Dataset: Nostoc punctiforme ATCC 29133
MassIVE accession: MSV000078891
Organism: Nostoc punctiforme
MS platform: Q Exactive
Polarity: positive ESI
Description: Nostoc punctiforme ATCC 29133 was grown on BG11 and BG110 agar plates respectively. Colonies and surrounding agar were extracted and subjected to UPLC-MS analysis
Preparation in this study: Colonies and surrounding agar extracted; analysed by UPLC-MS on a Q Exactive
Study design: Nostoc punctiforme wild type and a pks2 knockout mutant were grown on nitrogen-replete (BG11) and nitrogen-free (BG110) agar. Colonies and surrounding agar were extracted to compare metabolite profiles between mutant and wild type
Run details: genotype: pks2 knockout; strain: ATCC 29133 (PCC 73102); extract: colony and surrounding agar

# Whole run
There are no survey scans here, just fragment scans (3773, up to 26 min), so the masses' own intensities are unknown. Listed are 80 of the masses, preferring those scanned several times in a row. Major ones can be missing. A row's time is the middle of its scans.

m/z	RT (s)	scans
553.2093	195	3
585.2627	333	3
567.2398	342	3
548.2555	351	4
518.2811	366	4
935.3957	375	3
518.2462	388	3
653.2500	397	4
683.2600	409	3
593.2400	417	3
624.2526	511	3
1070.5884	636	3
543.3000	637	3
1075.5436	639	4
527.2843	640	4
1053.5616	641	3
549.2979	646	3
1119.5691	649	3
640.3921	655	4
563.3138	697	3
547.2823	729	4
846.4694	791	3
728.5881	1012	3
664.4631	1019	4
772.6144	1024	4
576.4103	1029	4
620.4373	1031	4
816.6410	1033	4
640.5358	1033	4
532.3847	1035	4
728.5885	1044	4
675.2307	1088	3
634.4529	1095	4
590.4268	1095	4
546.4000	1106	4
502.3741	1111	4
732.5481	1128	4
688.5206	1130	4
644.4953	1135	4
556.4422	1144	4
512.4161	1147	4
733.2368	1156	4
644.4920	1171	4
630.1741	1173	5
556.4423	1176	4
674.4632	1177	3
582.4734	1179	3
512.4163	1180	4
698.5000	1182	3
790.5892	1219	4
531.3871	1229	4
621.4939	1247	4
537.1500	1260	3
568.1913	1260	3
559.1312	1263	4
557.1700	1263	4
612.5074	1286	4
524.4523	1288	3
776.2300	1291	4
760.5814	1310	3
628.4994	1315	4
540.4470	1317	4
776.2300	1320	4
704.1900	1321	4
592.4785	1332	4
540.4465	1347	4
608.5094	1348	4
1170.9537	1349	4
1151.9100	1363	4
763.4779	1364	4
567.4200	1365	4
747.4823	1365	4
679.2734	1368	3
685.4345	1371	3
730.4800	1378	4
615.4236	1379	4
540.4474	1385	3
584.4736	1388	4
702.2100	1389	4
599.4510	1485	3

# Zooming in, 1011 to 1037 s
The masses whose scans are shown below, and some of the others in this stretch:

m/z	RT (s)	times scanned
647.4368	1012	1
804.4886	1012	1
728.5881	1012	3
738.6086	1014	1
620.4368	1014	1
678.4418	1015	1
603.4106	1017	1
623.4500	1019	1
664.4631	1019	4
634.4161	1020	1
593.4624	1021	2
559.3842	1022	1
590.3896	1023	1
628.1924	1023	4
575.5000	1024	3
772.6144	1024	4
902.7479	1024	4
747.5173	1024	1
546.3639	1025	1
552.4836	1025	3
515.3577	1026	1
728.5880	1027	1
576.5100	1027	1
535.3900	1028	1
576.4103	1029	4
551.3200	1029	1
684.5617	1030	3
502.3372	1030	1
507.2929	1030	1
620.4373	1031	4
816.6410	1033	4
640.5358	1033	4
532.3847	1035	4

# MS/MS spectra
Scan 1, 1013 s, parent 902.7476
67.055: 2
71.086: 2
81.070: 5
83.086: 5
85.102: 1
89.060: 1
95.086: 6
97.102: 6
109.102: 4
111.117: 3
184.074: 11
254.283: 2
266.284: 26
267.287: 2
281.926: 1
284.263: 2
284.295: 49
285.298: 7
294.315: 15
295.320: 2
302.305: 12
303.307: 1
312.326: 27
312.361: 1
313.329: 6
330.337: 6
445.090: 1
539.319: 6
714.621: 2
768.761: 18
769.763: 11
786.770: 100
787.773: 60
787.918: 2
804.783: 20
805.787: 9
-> By mass alone: 97.102 C7H13+, 95.086 C7H11+, 83.086 C6H11+, 81.070 C6H9+.

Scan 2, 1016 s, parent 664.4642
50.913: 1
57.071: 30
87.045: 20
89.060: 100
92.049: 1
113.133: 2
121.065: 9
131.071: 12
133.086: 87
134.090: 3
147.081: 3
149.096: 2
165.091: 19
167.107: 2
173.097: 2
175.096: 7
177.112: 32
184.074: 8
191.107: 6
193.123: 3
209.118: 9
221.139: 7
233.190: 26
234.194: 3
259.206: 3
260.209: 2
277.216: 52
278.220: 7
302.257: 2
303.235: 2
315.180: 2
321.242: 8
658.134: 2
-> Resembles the [M+NH4]+ spectrum of Nonoxynol-9 (CCCCCCCCCc1ccc(OCCOCCOCCOCCOCCOCCOCCOCCOCCO)cc1, m/z 634.4525); the precursor differs by +CH2O. That gives C34H62O11 ([M+NH4]+). The formula is firmer than the structure.
Peaks: m/z 321.242 C20H33O3+; m/z 303.235 C20H31O2+; m/z 277.216 C18H29O2+; m/z 221.139 C10H21O5+; m/z 209.118 C12H17O3+; m/z 193.123 C12H17O2+; m/z 191.107 C12H15O2+; m/z 177.112 C8H17O4+; m/z 175.096 C8H15O4+; m/z 165.091 C10H13O2+; m/z 149.096 C10H13O+; m/z 147.081 C10H11O+; m/z 133.086 C6H13O3+; m/z 131.071 C6H11O3+; m/z 121.065 C8H9O+; m/z 89.060 C4H9O2+; m/z 87.045 C4H7O2+; m/z 57.071 C4H9+

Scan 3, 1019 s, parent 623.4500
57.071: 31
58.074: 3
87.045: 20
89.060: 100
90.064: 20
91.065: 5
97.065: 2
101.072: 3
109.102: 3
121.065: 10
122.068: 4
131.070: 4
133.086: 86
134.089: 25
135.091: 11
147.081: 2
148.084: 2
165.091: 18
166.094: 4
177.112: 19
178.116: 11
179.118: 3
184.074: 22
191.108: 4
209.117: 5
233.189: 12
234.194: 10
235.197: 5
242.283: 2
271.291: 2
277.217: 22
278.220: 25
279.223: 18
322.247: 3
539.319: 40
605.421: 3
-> By mass alone: 89.060 C4H9O2+, 87.045 C4H7O2+, 57.071 C4H9+.

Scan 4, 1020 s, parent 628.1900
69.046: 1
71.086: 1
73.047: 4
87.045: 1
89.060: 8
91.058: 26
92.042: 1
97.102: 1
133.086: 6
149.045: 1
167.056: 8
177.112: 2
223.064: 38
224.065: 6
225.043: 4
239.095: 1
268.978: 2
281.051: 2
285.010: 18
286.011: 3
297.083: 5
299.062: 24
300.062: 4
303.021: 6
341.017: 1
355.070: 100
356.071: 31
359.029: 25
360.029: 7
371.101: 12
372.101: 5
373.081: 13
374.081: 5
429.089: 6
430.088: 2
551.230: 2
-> Likely siloxane background ion. Confidence 0.95.

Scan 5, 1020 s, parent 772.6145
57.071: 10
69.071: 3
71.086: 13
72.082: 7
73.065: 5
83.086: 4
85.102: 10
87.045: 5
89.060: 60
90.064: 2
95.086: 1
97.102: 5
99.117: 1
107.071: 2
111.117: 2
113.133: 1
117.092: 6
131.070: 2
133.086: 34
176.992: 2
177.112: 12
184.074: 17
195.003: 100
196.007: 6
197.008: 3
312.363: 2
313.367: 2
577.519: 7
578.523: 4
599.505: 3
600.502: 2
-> By mass alone: 97.102 C7H13+, 89.060 C4H9O2+, 85.102 C6H13+, 72.082 C4H10N+, 71.086 C5H11+, 57.071 C4H9+.

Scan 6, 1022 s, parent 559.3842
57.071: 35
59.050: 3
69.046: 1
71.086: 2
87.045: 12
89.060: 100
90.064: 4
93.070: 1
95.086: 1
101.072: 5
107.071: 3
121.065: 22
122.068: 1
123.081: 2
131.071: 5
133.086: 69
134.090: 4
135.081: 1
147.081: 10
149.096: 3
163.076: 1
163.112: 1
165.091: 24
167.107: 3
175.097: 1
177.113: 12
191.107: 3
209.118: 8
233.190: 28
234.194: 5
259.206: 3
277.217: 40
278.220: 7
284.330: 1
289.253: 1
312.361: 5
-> [M+H]+ of C30H54O9; best candidate, uncertain: Anapoe-X-114, CC(C)(C)CC(C)(C)c1ccc(OCCOCCOCCOCCOCCOCCOCCOCCO)cc1. Confidence 0.69. Likely class: Benzene and substituted derivatives.
Peaks: m/z 277.217 C18H29O2+; m/z 233.190 C16H25O+; m/z 209.118 C12H17O3+; m/z 177.113 C8H17O4+; m/z 165.091 C10H13O2+; m/z 147.081 C10H11O+; m/z 133.086 C6H13O3+; m/z 131.071 C6H11O3+; m/z 121.065 C8H9O+; m/z 89.060 C4H9O2+; m/z 87.045 C4H7O2+; m/z 57.071 C4H9+
Ranked candidates for C30H54O9 [M+H]+: Anapoe-X-114, CC(C)(C)CC(C)(C)c1ccc(OCCOCCOCCOCCOCCOCCOCCOCCO)cc1 69%; other 31%

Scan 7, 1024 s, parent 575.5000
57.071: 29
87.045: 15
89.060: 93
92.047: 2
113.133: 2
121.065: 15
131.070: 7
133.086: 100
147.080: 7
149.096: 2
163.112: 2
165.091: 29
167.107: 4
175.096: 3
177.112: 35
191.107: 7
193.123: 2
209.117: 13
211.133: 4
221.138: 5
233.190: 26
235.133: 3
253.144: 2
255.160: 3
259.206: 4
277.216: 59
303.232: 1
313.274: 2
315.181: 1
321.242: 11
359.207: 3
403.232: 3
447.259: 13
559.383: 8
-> Best ion formula, uncertain: C37H67O4+. This scan alone may not settle the call. Confidence 0.59.
Peaks: m/z 321.242 C20H33O3+; m/z 277.216 C18H29O2+; m/z 233.190 C16H25O+; m/z 209.117 C12H17O3+; m/z 191.107 C12H15O2+; m/z 167.107 C10H15O2+; m/z 165.091 C10H13O2+; m/z 147.080 C10H11O+; m/z 131.070 C6H11O3+; m/z 121.065 C8H9O+; m/z 87.045 C4H7O2+; m/z 57.071 C4H9+

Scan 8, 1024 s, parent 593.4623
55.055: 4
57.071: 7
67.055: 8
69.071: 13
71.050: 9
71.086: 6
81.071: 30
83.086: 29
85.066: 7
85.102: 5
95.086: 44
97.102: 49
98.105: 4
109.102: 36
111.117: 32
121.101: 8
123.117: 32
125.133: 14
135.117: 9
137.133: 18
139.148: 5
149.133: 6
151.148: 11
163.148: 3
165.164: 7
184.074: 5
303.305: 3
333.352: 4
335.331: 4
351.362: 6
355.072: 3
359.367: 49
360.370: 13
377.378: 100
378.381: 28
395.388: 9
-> By mass alone: 165.164 C12H21+, 151.148 C11H19+, 137.133 C10H17+, 135.117 C10H15+, 125.133 C9H17+, 123.117 C9H15+, 121.101 C9H13+, 111.117 C8H15+, 109.102 C8H13+, 97.102 C7H13+, 95.086 C7H11+, 85.102 C6H13+, 83.086 C6H11+, 81.071 C6H9+, 71.086 C5H11+, 71.050 C4H7O+, 69.071 C5H9+, 67.055 C5H7+, 57.071 C4H9+.

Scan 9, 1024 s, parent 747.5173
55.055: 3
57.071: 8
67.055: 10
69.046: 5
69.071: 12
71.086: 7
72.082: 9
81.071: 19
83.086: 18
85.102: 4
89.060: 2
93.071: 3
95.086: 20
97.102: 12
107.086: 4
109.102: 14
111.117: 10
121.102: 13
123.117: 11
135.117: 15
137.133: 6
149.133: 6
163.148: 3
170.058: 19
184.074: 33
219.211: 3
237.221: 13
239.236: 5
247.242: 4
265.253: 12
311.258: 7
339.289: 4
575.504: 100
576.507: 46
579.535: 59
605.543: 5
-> Tentative formulas, best first: C40H76O10P+ 0.34. By mass alone: 149.133 C11H17+, 137.133 C10H17+, 135.117 C10H15+, 123.117 C9H15+, 121.102 C9H13+, 111.117 C8H15+, 109.102 C8H13+, 97.102 C7H13+, 95.086 C7H11+, 83.086 C6H11+, 81.071 C6H9+, 72.082 C4H10N+, 71.086 C5H11+, 69.071 C5H9+, 67.055 C5H7+, 57.071 C4H9+.

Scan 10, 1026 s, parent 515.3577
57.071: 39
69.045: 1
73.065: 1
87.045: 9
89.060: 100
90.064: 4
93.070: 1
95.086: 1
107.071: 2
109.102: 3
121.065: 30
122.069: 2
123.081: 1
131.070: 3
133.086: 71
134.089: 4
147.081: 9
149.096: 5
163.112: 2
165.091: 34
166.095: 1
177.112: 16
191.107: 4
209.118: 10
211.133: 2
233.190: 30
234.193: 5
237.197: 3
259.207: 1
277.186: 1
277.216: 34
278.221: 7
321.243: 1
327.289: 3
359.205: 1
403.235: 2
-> [M+H]+ of C28H50O8, probably CC(C)(C)CC(C)(C)c1ccc(OCCOCCOCCOCCOCCOCCOCCO)cc1. Confidence 0.71. Likely class: Benzene and substituted derivatives.
Peaks: m/z 277.216 C18H29O2+; m/z 233.190 C16H25O+; m/z 209.118 C12H17O3+; m/z 165.091 C10H13O2+; m/z 149.096 C10H13O+; m/z 147.081 C10H11O+; m/z 121.065 C8H9O+; m/z 87.045 C4H7O2+; m/z 57.071 C4H9+
Ranked candidates for C28H50O8 [M+H]+: CC(C)(C)CC(C)(C)c1ccc(OCCOCCOCCOCCOCCOCCOCCO)cc1 71%; other 29%

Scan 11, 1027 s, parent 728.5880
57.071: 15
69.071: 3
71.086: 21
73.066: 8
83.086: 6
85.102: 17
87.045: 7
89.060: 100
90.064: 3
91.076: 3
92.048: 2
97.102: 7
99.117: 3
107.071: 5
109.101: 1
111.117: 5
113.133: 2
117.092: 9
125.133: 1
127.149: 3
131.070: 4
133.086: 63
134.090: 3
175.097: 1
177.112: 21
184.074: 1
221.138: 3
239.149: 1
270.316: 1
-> Tentatively CCCCCCCCCCCCCCCCCCOCCOCCOCCOCCOCCOCCOCCOCCOCCOCCO or a related isomer (C38H78O11, [M+NH4]+). Confidence 0.53. Likely class: Organooxygen compounds.
Peaks: m/z 117.092 C6H13O2+; m/z 111.117 C8H15+; m/z 107.071 C4H11O3+; m/z 97.102 C7H13+; m/z 87.045 C4H7O2+; m/z 85.102 C6H13+; m/z 83.086 C6H11+; m/z 73.066 C4H9O+; m/z 71.086 C5H11+; m/z 57.071 C4H9+

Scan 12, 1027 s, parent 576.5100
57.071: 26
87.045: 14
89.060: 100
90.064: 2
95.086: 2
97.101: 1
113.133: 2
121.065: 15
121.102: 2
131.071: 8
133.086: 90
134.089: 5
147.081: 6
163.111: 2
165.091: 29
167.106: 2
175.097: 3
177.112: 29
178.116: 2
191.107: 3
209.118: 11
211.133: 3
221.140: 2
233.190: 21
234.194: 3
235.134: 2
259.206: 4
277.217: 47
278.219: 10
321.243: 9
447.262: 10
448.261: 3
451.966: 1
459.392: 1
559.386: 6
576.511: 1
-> By mass alone: 89.060 C4H9O2+, 87.045 C4H7O2+, 57.071 C4H9+.

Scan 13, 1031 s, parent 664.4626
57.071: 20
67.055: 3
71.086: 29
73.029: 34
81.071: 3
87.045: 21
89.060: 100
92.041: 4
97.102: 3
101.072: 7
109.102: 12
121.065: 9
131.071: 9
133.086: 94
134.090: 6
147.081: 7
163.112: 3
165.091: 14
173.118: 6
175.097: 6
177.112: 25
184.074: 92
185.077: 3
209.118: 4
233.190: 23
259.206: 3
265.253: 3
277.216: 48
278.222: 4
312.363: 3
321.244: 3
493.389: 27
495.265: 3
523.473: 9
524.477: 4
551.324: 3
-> By mass alone: 109.102 C8H13+, 101.072 C4H9N2O+, 89.060 C4H9O2+, 87.045 C4H7O2+, 73.029 C3H5O2+, 71.086 C5H11+, 57.071 C4H9+.

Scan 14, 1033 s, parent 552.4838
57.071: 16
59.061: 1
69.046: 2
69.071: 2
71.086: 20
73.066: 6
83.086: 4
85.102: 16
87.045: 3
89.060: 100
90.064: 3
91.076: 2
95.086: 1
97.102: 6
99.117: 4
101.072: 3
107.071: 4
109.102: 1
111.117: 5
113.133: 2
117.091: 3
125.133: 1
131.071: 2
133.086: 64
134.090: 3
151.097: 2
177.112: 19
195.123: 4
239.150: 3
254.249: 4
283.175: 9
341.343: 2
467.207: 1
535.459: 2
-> Tentatively CCCCCCCCCCCCCCCCCCOCCOCCOCCOCCOCCOCCO or a related isomer (C30H62O7, [M+NH4]+). Confidence 0.54. Likely class: Organooxygen compounds.
Peaks: m/z 283.175 C12H27O7+; m/z 254.249 C16H32NO+; m/z 111.117 C8H15+; m/z 107.071 C4H11O3+; m/z 97.102 C7H13+; m/z 85.102 C6H13+; m/z 83.086 C6H11+; m/z 73.066 C4H9O+; m/z 71.086 C5H11+; m/z 57.071 C4H9+

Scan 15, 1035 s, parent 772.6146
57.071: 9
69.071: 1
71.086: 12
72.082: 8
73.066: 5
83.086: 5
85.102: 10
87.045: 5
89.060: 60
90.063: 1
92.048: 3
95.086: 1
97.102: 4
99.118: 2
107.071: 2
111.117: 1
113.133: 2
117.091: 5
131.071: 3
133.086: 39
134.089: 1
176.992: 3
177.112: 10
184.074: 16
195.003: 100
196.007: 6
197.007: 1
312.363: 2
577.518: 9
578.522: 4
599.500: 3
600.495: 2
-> By mass alone: 89.060 C4H9O2+, 87.045 C4H7O2+, 85.102 C6H13+, 73.066 C4H9O+, 72.082 C4H10N+, 71.086 C5H11+, 57.071 C4H9+.

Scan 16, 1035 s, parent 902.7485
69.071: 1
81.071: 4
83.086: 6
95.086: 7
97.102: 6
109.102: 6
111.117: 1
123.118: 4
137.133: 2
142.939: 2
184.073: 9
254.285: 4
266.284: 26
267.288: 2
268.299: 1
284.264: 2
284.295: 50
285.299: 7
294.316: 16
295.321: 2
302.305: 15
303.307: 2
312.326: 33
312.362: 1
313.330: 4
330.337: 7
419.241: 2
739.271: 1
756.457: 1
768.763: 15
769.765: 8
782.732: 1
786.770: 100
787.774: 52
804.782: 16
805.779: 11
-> By mass alone: 109.102 C8H13+, 97.102 C7H13+, 95.086 C7H11+, 83.086 C6H11+.

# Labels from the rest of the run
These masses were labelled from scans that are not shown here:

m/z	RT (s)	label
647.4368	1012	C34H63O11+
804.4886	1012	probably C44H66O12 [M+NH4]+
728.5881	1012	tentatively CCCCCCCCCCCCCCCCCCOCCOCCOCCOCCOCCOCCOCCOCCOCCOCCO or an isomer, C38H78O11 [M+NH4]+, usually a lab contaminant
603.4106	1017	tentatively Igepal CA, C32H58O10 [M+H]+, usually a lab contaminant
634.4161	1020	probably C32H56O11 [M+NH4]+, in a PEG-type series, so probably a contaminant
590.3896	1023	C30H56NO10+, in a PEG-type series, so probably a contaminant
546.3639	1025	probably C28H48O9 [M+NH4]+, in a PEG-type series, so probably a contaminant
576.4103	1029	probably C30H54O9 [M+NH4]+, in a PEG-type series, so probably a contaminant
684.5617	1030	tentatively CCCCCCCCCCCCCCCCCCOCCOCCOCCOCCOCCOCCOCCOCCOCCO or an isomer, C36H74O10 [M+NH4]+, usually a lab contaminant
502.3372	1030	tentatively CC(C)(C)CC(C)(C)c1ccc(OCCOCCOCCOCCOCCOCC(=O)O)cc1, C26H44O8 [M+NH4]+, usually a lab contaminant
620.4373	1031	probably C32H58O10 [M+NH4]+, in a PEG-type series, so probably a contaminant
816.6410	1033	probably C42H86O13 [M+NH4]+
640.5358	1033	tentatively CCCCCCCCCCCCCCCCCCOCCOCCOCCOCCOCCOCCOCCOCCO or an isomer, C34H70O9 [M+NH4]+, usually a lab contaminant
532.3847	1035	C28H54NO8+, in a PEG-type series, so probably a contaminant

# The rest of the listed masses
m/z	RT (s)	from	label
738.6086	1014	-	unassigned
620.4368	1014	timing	probably [M+NH4]+ of the molecule that gives 603.4106 (tentatively Igepal CA), usually a lab contaminant
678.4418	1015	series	probably a PEG-type polymer or detergent, one of a series with steps of C2H4O
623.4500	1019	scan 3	unassigned
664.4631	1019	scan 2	probably C34H62O11 [M+NH4]+, in a PEG-type series, so probably a contaminant
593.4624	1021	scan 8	unassigned
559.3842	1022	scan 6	tentatively Anapoe-X-114, C30H54O9 [M+H]+, usually a lab contaminant
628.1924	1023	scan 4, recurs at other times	probably a siloxane background ion (perhaps background, or a peak's tail)
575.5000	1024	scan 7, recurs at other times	tentatively C37H67O4+ (perhaps background, or a peak's tail)
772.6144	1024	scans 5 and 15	unassigned
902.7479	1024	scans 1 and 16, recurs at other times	unassigned (perhaps background, or a peak's tail)
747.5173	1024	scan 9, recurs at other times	unassigned (perhaps background, or a peak's tail)
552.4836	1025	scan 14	tentatively CCCCCCCCCCCCCCCCCCOCCOCCOCCOCCOCCOCCO or an isomer, C30H62O7 [M+NH4]+, usually a lab contaminant
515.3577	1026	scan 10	likely CC(C)(C)CC(C)(C)c1ccc(OCCOCCOCCOCCOCCOCCOCCO)cc1, C28H50O8 [M+H]+, usually a lab contaminant
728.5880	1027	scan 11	tentatively CCCCCCCCCCCCCCCCCCOCCOCCOCCOCCOCCOCCOCCOCCOCCOCCO or an isomer, C38H78O11 [M+NH4]+, usually a lab contaminant
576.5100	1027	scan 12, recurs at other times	unassigned (perhaps background, or a peak's tail)
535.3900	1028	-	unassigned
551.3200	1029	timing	probably [M+Na]+ of the molecule that gives 546.3639 (C28H48O9), in a PEG-type series, so probably a contaminant
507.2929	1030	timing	probably [M+Na]+ of the molecule that gives 502.3372 (C26H44O8), usually a lab contaminant

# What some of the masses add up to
- At 1017 s, 2 masses probably come from one molecule, tentatively Igepal CA (C32H58O10), usually a lab contaminant: 603.4106 [M+H]+ and 620.4368 [M+NH4]+.
- At 1025 s, 2 masses probably come from one molecule, C28H48O9, in a PEG-type series, so probably a contaminant: 546.3639 [M+NH4]+ and 551.3200 [M+Na]+.
- At 1030 s, 2 masses probably come from one molecule, tentatively CC(C)(C)CC(C)(C)c1ccc(OCCOCCOCCOCCOCCOCC(=O)O)cc1 (C26H44O8), usually a lab contaminant: 502.3372 [M+NH4]+ and 507.2929 [M+Na]+.